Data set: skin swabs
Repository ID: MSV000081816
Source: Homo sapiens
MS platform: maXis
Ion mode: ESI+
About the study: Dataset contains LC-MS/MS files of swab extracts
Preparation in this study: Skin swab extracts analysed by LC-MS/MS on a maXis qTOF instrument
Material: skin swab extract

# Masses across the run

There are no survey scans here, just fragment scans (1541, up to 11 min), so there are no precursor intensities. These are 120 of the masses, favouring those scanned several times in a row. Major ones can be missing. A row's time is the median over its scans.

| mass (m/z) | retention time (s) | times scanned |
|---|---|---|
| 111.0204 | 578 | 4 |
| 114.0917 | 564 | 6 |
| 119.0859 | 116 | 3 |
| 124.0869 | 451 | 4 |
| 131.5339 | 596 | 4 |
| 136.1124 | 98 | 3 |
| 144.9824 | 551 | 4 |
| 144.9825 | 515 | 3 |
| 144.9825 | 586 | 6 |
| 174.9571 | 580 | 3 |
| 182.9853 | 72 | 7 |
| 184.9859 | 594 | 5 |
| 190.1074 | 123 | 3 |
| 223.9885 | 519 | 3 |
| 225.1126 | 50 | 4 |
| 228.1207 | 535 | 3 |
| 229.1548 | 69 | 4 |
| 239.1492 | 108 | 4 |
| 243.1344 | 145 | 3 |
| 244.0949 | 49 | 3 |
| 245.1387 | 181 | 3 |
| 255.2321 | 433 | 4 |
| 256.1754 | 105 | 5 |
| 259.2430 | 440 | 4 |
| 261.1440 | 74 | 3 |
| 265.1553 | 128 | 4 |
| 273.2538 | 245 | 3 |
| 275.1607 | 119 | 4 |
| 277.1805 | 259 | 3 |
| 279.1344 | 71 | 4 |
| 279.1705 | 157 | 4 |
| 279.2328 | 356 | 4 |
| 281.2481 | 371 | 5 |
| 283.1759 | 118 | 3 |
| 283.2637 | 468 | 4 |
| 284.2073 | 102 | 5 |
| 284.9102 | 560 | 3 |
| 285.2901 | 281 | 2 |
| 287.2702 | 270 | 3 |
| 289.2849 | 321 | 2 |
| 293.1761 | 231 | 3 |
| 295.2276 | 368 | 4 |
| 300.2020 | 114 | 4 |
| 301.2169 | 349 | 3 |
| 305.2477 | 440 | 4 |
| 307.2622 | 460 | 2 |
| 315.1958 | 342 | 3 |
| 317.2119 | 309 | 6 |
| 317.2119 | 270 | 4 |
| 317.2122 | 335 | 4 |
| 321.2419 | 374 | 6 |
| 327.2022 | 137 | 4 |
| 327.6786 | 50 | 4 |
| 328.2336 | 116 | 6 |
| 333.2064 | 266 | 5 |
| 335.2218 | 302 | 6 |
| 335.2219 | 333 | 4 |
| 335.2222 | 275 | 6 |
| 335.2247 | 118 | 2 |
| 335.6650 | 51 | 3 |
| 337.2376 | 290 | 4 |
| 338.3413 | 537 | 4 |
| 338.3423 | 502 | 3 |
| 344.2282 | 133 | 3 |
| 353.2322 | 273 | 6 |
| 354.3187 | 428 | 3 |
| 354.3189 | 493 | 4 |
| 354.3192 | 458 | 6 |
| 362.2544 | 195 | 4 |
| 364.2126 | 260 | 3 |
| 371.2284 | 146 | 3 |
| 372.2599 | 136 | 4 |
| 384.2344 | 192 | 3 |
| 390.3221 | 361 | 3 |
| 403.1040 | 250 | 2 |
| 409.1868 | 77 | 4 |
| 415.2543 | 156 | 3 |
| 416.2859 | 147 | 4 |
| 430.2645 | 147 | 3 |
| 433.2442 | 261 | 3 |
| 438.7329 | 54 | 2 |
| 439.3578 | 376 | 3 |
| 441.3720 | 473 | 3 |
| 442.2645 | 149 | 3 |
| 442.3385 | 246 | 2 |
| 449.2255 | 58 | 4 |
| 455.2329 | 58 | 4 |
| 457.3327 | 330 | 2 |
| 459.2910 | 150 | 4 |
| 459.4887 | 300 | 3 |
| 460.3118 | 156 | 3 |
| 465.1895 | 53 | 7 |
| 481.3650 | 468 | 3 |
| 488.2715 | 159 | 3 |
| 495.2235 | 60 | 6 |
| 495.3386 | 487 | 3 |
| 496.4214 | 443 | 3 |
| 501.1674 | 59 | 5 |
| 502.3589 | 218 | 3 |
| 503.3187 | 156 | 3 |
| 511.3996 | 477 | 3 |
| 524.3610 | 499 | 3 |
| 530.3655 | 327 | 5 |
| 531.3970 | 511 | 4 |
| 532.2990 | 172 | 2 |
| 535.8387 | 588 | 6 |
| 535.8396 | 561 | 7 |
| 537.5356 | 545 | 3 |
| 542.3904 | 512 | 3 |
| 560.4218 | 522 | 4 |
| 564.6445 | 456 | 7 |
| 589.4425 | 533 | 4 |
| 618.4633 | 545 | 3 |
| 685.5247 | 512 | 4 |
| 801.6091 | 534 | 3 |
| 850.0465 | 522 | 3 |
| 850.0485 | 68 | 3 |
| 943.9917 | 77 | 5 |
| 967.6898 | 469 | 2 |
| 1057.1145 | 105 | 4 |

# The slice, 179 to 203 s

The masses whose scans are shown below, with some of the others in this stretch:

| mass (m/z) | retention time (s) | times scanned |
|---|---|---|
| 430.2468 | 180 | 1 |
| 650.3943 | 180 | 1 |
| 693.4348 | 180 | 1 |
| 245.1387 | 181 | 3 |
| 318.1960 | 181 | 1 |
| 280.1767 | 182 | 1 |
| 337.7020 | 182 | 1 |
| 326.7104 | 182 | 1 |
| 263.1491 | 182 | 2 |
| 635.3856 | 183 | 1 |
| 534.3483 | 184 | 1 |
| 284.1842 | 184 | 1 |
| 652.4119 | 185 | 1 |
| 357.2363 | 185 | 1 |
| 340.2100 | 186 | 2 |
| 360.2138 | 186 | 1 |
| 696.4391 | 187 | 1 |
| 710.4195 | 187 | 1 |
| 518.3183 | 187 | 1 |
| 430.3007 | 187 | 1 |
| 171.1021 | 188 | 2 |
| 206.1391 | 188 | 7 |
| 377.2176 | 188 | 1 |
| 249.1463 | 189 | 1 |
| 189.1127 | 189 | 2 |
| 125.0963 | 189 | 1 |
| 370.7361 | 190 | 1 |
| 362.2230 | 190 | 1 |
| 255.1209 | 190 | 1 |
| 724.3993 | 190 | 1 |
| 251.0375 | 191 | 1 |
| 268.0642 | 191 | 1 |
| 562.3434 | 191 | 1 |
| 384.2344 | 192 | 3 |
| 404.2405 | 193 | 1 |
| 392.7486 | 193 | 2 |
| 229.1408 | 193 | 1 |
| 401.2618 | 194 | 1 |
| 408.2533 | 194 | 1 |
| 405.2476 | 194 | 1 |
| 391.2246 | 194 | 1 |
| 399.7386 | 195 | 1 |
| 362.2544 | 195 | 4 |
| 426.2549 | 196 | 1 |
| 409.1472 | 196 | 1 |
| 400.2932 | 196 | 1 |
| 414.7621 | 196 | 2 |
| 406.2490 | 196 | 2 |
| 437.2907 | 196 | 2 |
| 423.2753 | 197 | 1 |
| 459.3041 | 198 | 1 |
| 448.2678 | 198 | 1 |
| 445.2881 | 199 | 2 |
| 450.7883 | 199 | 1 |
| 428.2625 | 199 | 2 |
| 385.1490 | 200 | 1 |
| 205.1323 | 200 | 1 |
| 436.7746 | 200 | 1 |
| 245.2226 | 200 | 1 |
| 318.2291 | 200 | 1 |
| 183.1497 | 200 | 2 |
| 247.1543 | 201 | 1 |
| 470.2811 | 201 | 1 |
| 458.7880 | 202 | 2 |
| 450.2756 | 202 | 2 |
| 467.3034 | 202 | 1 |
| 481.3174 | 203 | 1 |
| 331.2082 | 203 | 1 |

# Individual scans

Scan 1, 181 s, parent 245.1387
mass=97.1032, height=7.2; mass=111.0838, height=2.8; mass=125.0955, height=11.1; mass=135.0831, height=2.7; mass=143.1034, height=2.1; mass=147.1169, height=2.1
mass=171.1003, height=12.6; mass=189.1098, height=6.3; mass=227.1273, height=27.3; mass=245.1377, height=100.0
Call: Tentative composition C12H21O5+. This ion alone may not settle the call. (p = 0.75).
Annotated peaks:
  125.0955 C8H13O+
  147.1169 C11H15+
  171.1003 C9H15O3+ (loss of C3H6O2)
  227.1273 C12H19O4+ (loss of H2O)
  245.1377 C12H21O5+ (precursor)

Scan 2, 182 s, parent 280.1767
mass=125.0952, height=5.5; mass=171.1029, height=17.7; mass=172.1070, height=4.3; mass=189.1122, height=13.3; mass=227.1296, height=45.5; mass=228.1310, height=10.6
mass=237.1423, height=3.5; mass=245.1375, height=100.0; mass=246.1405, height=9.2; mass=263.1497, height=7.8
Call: Tentatively the lipid MG 9:1;O2 (C12H22O6, [M+NH4]+). (p = 0.54).
Annotated peaks:
  125.0952 C8H13O+
  171.1029 C9H15O3+
  189.1122 C9H17O4+ (loss of C3H9NO2)
  227.1296 C12H19O4+ (loss of 2 H2O + NH3)
  245.1375 C12H21O5+ (loss of H2O + NH3)
  263.1497 C12H23O6+ (loss of NH3)

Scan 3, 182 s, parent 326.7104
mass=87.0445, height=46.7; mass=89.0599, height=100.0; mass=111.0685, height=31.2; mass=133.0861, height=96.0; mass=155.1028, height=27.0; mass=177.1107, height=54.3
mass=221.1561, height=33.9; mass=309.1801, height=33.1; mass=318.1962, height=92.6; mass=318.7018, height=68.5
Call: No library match. No confident formula. Small ions: 89.0599 C4H9O2+, 87.0445 C4H7O2+.

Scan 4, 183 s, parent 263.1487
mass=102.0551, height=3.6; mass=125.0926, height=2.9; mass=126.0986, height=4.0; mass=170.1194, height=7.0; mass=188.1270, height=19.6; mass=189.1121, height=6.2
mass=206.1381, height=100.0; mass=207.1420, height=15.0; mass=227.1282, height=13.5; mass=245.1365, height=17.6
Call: Appears at about the same time as scan 2, and together they fit one molecule, C12H22O6, as [M+NH4]+ there and [M+H]+ here. So this ion is probably C12H23O6+.

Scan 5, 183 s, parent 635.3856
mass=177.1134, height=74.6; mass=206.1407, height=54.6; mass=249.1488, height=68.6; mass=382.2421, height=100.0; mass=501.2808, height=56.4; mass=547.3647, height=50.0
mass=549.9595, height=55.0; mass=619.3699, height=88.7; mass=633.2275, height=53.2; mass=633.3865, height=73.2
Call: Tentative composition C28H59O15+. A better scan would help confirm this.

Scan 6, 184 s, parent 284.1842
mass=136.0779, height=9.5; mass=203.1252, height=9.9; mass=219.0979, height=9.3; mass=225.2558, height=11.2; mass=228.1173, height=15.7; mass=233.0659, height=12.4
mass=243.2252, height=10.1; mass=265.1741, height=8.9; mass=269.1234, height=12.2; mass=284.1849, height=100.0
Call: Tentative composition C13H27NNaO4+. This ion alone may not settle the call.

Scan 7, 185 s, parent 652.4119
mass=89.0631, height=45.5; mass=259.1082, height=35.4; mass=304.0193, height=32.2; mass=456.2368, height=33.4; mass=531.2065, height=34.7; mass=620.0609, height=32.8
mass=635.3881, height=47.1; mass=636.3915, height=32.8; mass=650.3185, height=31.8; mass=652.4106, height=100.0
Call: Composition C28H62NO15+; not identified further. A better scan would help confirm this.

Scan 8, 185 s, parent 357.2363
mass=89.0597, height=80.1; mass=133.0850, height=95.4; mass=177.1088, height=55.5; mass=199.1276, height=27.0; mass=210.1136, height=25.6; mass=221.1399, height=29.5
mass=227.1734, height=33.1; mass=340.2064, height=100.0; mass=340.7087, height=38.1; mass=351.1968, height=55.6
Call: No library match. No confident formula. Small ions: 89.0597 C4H9O2+.

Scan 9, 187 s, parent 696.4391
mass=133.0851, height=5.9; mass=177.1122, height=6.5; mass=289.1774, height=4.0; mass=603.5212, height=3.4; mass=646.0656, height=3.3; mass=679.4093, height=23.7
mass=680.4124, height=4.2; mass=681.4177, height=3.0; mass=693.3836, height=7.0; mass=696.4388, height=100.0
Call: Tentatively HO-PEG15-OH, OCCOCCOCCOCCOCCOCCOCCOCCOCCOCCOCCOCCOCCOCCOCCO (C30H62O16, [M+NH4]+). (p = 0.52).
Annotated peaks:
  133.0851 C6H13O3+
  177.1122 C8H17O4+
  289.1774 C18H25O3+
  679.4093 C30H63O16+ (loss of NH3)
  696.4388 C30H66NO16+ (precursor)
Chance of each structure for C30H62O16 [M+NH4]+:
  52% HO-PEG15-OH, OCCOCCOCCOCCOCCOCCOCCOCCOCCOCCOCCOCCOCCOCCOCCO
  48% other

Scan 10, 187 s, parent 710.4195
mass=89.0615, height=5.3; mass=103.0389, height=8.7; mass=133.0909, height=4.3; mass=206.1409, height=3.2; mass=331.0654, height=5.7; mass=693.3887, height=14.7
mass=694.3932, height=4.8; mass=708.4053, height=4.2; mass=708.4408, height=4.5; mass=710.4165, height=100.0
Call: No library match. No confident formula. Precursor loses NH3 to 693.3887. Small ions: 103.0389 C4H7O3+, 89.0615 C4H9O2+.

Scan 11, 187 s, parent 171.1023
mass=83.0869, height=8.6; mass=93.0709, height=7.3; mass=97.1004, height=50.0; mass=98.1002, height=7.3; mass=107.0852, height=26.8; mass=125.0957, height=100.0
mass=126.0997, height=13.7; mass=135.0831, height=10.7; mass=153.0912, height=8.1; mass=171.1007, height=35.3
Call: Composition C9H15O3+; not identified further. May be an in-source fragment. (p = 0.98).
Annotated peaks:
  83.0869 C6H11+ (loss of C3H4O3)
  93.0709 C7H9+ (loss of C2H6O3)
  97.1004 C7H13+ (loss of C2H2O3)
  107.0852 C8H11+ (loss of CH2O2 + H2O)
  125.0957 C8H13O+ (loss of CH2O2)
  153.0912 C9H13O2+ (loss of H2O)
  171.1007 C9H15O3+ (precursor)

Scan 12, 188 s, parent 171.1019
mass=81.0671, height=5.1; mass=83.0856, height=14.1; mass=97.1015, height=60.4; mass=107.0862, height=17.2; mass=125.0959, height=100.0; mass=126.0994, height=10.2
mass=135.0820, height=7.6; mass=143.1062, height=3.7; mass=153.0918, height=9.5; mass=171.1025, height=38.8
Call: Composition C9H15O3+; not identified further. May be an in-source fragment. (p = 0.98).
Annotated peaks:
  83.0856 C6H11+ (loss of C3H4O3)
  97.1015 C7H13+ (loss of C2H2O3)
  107.0862 C8H11+ (loss of CH2O2 + H2O)
  125.0959 C8H13O+ (loss of CH2O2)
  135.0820 C9H11O+ (loss of 2 H2O)
  153.0918 C9H13O2+ (loss of H2O)
  171.1025 C9H15O3+ (precursor)

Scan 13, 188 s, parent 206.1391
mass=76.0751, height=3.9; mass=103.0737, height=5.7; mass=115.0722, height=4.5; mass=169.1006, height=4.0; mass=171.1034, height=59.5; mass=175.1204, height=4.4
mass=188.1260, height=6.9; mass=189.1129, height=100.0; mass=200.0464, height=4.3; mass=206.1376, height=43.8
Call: Composition C9H20NO4+; not identified further. (p = 1.00). Class: Fatty Acyls.
Annotated peaks:
  103.0737 C5H11O2+
  171.1034 C9H15O3+ (loss of H2O + NH3)
  189.1129 C9H17O4+ (loss of NH3)
  206.1376 C9H20NO4+ (precursor)

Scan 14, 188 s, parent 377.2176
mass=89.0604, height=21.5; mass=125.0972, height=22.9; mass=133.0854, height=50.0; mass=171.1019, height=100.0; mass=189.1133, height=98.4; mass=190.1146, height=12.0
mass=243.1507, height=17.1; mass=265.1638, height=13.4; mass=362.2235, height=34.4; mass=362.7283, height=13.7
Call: Tentative composition C18H33O8+. (p = 0.79).
Annotated peaks:
  89.0604 C4H9O2+
  125.0972 C8H13O+
  133.0854 C6H13O3+
  171.1019 C9H15O3+
  189.1133 C9H17O4+
  265.1638 C12H25O6+

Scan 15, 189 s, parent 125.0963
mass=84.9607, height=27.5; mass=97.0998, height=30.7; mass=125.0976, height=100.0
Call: Tentative composition C8H13O+. May be an in-source fragment. (p = 0.88).
Annotated peaks:
  97.0998 C7H13+ (loss of CO)
  125.0976 C8H13O+ (precursor)

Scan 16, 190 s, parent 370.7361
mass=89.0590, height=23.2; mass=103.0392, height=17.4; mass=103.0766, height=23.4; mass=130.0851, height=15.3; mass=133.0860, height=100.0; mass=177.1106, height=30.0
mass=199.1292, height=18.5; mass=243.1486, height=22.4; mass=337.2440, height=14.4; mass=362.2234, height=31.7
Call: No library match. No confident formula. Small ions: 89.0590 C4H9O2+.

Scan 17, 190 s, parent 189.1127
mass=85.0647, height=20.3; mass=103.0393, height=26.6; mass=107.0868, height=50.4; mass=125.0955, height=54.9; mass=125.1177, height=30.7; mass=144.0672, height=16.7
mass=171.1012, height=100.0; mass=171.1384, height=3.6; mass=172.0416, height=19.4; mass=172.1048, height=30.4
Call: Composition C9H17O4+; not identified further. (p = 1.00).
Annotated peaks:
  85.0647 C5H9O+
  103.0393 C4H7O3+ (loss of C5H10O)
  107.0868 C8H11+
  125.0955 C8H13O+ (loss of CH2O2 + H2O)
  171.1012 C9H15O3+ (loss of H2O)

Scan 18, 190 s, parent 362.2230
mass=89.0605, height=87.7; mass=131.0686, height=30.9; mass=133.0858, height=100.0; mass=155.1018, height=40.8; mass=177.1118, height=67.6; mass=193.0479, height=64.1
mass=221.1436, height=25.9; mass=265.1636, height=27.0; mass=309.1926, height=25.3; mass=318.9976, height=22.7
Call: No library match. No confident formula. Small ions: 89.0605 C4H9O2+.

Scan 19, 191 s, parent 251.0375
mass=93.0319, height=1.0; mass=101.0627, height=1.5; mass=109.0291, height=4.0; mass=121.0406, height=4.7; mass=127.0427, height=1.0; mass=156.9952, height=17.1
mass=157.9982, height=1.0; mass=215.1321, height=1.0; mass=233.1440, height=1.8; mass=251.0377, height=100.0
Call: Tentative composition C12H11O4S+. This ion alone may not settle the call. (p = 0.67).
Annotated peaks:
  93.0319 C6H5O+
  109.0291 C6H5O2+
  156.9952 C6H5O3S+ (loss of C6H6O)
  251.0377 C12H11O4S+ (precursor)

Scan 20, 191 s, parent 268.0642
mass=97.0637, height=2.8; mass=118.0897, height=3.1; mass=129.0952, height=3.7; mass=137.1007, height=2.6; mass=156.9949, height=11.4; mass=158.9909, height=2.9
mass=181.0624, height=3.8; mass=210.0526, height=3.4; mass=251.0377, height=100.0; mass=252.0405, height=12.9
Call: Tentative composition C12H14NO4S+. This ion alone may not settle the call. (p = 0.69).
Annotated peaks:
  156.9949 C6H5O3S+
  251.0377 C12H11O4S+ (loss of NH3)

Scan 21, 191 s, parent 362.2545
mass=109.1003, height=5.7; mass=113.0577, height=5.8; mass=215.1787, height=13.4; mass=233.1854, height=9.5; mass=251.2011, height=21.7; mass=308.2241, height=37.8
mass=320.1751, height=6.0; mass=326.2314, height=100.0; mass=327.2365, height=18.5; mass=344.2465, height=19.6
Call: Likely formula C18H35NO6 ([M+H]+, ion C18H36NO6+). (p = 0.94). Class: Carboxylic acids and derivatives.
Annotated peaks:
  109.1003 C8H13+
  215.1787 C16H23+
  251.2011 C16H27O2+
  308.2241 C18H30NO3+ (loss of 3 H2O)
  326.2314 C18H32NO4+ (loss of 2 H2O)
  344.2465 C18H34NO5+ (loss of H2O)
Chance of each structure for C18H35NO6 [M+H]+:
  17% O=C(O)CNC(=O)CCCCCCCC(O)C(O)CCCCCCO (in silico)
  83% other

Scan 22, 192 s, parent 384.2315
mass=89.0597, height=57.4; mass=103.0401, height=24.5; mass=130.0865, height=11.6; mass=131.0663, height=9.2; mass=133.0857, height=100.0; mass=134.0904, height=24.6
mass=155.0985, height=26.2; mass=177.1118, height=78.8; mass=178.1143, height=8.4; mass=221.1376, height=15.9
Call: Appears at about the same time as scan 21, and together they fit one molecule, C18H35NO6, as [M+H]+ there and [M+Na]+ here. The ion is then C18H35NNaO6+.
Annotated peaks:
  89.0597 C4H9O2+
  103.0401 C4H7O3+
  130.0865 C6H12NO2+
  133.0857 C6H13O3+
  177.1118 C8H17O4+
  221.1376 C10H21O5+

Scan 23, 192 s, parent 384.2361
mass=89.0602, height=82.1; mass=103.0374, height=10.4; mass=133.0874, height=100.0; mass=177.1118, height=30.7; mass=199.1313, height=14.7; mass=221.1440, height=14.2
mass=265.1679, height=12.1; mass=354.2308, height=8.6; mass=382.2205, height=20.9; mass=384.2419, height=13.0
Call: Comes out with scan 21, and together they fit one molecule, C18H35NO6, as [M+H]+ there and [M+Na]+ here. The ion is then C18H35NNaO6+.
Annotated peaks:
  89.0602 C4H9O2+
  103.0374 C4H7O3+
  133.0874 C6H13O3+
  177.1118 C8H17O4+

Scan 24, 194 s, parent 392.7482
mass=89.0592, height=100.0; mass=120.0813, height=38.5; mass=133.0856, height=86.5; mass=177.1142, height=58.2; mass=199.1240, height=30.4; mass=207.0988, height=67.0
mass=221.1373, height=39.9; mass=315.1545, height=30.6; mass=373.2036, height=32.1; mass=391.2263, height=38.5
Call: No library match. No confident formula. Small ions: 89.0592 C4H9O2+.

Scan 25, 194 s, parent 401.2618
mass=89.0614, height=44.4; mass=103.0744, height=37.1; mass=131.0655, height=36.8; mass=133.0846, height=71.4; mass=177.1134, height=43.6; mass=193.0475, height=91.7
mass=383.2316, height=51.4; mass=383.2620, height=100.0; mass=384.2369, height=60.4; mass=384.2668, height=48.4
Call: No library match. No confident formula. Precursor loses NH3 to 384.2369. Small ions: 89.0614 C4H9O2+.

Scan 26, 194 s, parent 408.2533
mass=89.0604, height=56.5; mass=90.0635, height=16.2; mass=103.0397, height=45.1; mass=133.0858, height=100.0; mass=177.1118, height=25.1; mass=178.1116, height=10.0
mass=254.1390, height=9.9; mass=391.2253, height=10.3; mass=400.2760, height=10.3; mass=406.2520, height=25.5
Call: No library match. No confident formula. Precursor loses NH3 to 391.2253. Small ions: 89.0604 C4H9O2+.

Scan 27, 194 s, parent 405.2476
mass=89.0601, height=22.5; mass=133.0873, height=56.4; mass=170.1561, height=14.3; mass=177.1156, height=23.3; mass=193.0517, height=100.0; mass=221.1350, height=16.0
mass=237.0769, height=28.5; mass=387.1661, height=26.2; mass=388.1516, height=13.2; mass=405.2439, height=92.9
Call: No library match. No confident formula. Small ions: 170.1561 C10H20NO+, 89.0601 C4H9O2+.

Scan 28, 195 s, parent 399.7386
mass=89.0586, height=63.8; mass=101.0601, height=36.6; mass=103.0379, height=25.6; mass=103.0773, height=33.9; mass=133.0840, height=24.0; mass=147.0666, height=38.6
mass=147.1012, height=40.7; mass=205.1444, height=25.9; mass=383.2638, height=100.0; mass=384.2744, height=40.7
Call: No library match. No confident formula. Small ions: 103.0773 C5H11O2+, 103.0379 C4H7O3+, 89.0586 C4H9O2+.

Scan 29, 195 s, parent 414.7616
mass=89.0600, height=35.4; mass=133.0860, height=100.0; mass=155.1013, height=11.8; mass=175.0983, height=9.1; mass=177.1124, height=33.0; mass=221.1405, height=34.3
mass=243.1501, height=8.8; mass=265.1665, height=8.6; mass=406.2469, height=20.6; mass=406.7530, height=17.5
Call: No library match. No confident formula. Small ions: 89.0600 C4H9O2+.

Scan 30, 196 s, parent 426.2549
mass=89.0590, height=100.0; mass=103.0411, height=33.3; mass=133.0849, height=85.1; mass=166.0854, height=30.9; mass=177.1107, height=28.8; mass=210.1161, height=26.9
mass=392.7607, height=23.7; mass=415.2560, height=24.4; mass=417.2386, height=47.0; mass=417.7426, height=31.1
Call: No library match. No confident formula. Small ions: 89.0590 C4H9O2+.

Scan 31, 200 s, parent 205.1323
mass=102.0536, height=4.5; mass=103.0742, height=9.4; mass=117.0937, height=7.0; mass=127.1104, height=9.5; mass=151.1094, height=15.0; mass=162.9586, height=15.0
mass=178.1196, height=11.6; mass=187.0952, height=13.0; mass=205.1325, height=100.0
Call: Likely formula C10H18N2O ([M+Na]+, ion C10H18N2NaO+). This ion alone may not settle the call. (p = 0.88).
Annotated peaks:
  127.1104 C8H15O+ (loss of C2H3N2Na)
  151.1094 C8H16NaO+ (loss of C2H2N2)
  178.1196 C9H17NNaO+ (loss of HCN)
  205.1325 C10H18N2NaO+ (precursor)

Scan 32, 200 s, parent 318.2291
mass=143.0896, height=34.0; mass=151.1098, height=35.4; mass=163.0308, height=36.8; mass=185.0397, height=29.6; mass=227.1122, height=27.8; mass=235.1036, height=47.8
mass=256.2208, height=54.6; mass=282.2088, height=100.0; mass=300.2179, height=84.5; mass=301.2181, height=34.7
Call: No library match. No confident formula. Precursor loses H2O to 300.2179, 2 H2O to 282.2088.

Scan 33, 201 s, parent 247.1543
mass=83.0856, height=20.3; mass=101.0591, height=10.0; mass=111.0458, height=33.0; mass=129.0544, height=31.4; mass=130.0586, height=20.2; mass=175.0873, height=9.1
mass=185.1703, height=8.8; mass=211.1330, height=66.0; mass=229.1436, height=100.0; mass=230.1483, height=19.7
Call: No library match. Ranked ion formulas (unconfirmed): C12H23O5+, score 0.81. Top candidate: [M+H]+ of C12H22O5. Under C12H23O5+: fragments: 229.1436 C12H21O4+, 211.1330 C12H19O3+, 129.0544 C6H9O3+, 111.0458 C6H7O2+, 101.0591 C5H9O2+, 83.0856 C6H11+. Precursor loses H2O to 229.1436, 2 H2O to 211.1330.

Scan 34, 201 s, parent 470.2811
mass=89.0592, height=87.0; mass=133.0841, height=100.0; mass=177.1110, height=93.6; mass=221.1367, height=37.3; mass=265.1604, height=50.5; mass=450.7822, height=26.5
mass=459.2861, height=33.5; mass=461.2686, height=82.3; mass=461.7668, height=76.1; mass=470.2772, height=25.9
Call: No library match. No confident formula. Small ions: 89.0592 C4H9O2+.

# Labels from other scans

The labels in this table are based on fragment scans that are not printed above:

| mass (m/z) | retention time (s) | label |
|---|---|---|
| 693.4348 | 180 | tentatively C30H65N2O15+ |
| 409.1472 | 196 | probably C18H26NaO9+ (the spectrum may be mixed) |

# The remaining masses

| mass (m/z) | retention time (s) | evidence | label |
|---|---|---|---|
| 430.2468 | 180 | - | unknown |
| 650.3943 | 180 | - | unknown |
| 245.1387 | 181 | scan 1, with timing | probably [M+H-H2O]+ of the molecule that gives 280.1767 (tentatively MG 9:1;O2) |
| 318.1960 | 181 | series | probably an ethoxylated polymer, in a series with steps of C2H4O |
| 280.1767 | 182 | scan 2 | tentatively MG 9:1;O2, C12H22O6 [M+NH4]+ |
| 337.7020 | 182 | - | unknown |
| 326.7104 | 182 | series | probably an ethoxylated polymer, in a series with steps of C2H4O |
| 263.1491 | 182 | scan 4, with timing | probably [M+H]+ of the molecule that gives 280.1767 (tentatively MG 9:1;O2) |
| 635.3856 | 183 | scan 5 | tentatively C28H59O15+ |
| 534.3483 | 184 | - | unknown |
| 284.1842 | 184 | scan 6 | tentatively C13H27NNaO4+ |
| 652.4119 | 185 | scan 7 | probably C28H62NO15+ |
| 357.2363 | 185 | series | probably an ethoxylated polymer, in a series with steps of C2H4O |
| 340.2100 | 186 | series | probably an ethoxylated polymer, in a series with steps of C2H4O |
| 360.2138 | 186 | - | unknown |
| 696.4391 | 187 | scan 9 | tentatively HO-PEG15-OH, C30H62O16 [M+NH4]+, usually a lab contaminant |
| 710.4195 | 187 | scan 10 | unknown |
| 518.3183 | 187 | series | probably an ethoxylated polymer, in a series with steps of C2H4O |
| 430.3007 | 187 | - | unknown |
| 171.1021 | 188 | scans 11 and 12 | C9H15O3+ |
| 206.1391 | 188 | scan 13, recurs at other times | C9H20NO4+ (perhaps background, or a peak's tail) |
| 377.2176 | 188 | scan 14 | tentatively C18H33O8+ |
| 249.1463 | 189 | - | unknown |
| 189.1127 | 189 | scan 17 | C9H17O4+ |
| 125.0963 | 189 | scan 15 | tentatively C8H13O+ |
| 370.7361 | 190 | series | probably an ethoxylated polymer, in a series with steps of C2H4O |
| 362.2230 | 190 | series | probably an ethoxylated polymer, in a series with steps of C2H4O |
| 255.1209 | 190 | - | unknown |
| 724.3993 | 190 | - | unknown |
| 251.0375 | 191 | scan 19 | tentatively C12H11O4S+ |
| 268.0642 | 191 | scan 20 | tentatively C12H14NO4S+ |
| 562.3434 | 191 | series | probably an ethoxylated polymer, in a series with steps of C2H4O |
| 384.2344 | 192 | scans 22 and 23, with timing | probably [M+Na]+ of the molecule that gives 362.2544 (C18H35NO6) |
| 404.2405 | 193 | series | probably an ethoxylated polymer, in a series with steps of C2H4O |
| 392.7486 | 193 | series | probably an ethoxylated polymer, in a series with steps of C2H4O |
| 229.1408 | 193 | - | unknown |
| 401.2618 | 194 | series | probably an ethoxylated polymer, in a series with steps of C2H4O |
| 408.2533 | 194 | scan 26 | unknown |
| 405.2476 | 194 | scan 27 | unknown |
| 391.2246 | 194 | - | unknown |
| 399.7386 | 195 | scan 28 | unknown |
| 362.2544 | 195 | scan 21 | probably C18H35NO6 [M+H]+ |
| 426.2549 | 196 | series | probably an ethoxylated polymer, in a series with steps of C2H4O |
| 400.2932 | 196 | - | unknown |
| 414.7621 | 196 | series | probably an ethoxylated polymer, in a series with steps of C2H4O |
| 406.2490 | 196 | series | probably an ethoxylated polymer, in a series with steps of C2H4O |
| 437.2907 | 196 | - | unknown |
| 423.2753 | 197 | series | probably an ethoxylated polymer, in a series with steps of C2H4O |
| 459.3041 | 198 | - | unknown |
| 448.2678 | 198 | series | probably an ethoxylated polymer, in a series with steps of C2H4O |
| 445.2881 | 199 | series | probably an ethoxylated polymer, in a series with steps of C2H4O |
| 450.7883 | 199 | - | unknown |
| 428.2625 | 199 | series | probably an ethoxylated polymer, in a series with steps of C2H4O |
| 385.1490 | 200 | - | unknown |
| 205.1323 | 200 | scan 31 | probably C10H18N2O [M+Na]+ |
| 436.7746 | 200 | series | probably an ethoxylated polymer, in a series with steps of C2H4O |
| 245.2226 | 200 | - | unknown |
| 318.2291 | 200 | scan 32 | unknown |
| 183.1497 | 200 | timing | probably [M+H]+ of the molecule that gives 205.1323 (C10H18N2O) |
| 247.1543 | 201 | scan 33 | unknown |
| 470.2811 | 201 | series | probably an ethoxylated polymer, in a series with steps of C2H4O |
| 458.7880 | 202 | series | probably an ethoxylated polymer, in a series with steps of C2H4O |
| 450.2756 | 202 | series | probably an ethoxylated polymer, in a series with steps of C2H4O |
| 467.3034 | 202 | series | probably an ethoxylated polymer, in a series with steps of C2H4O |
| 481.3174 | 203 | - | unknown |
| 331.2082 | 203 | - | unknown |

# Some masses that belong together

- At 182 s, 3 masses probably come from one molecule, tentatively MG 9:1;O2 (C12H22O6): 280.1767 [M+NH4]+, 263.1491 [M+H]+ and 245.1387 [M+H-H2O]+.
- At 195 s, 2 masses probably come from one molecule, C18H35NO6: 362.2544 [M+H]+ and 384.2344 [M+Na]+.
- At 200 s, 2 masses probably come from one molecule, C10H18N2O: 205.1323 [M+Na]+ and 183.1497 [M+H]+.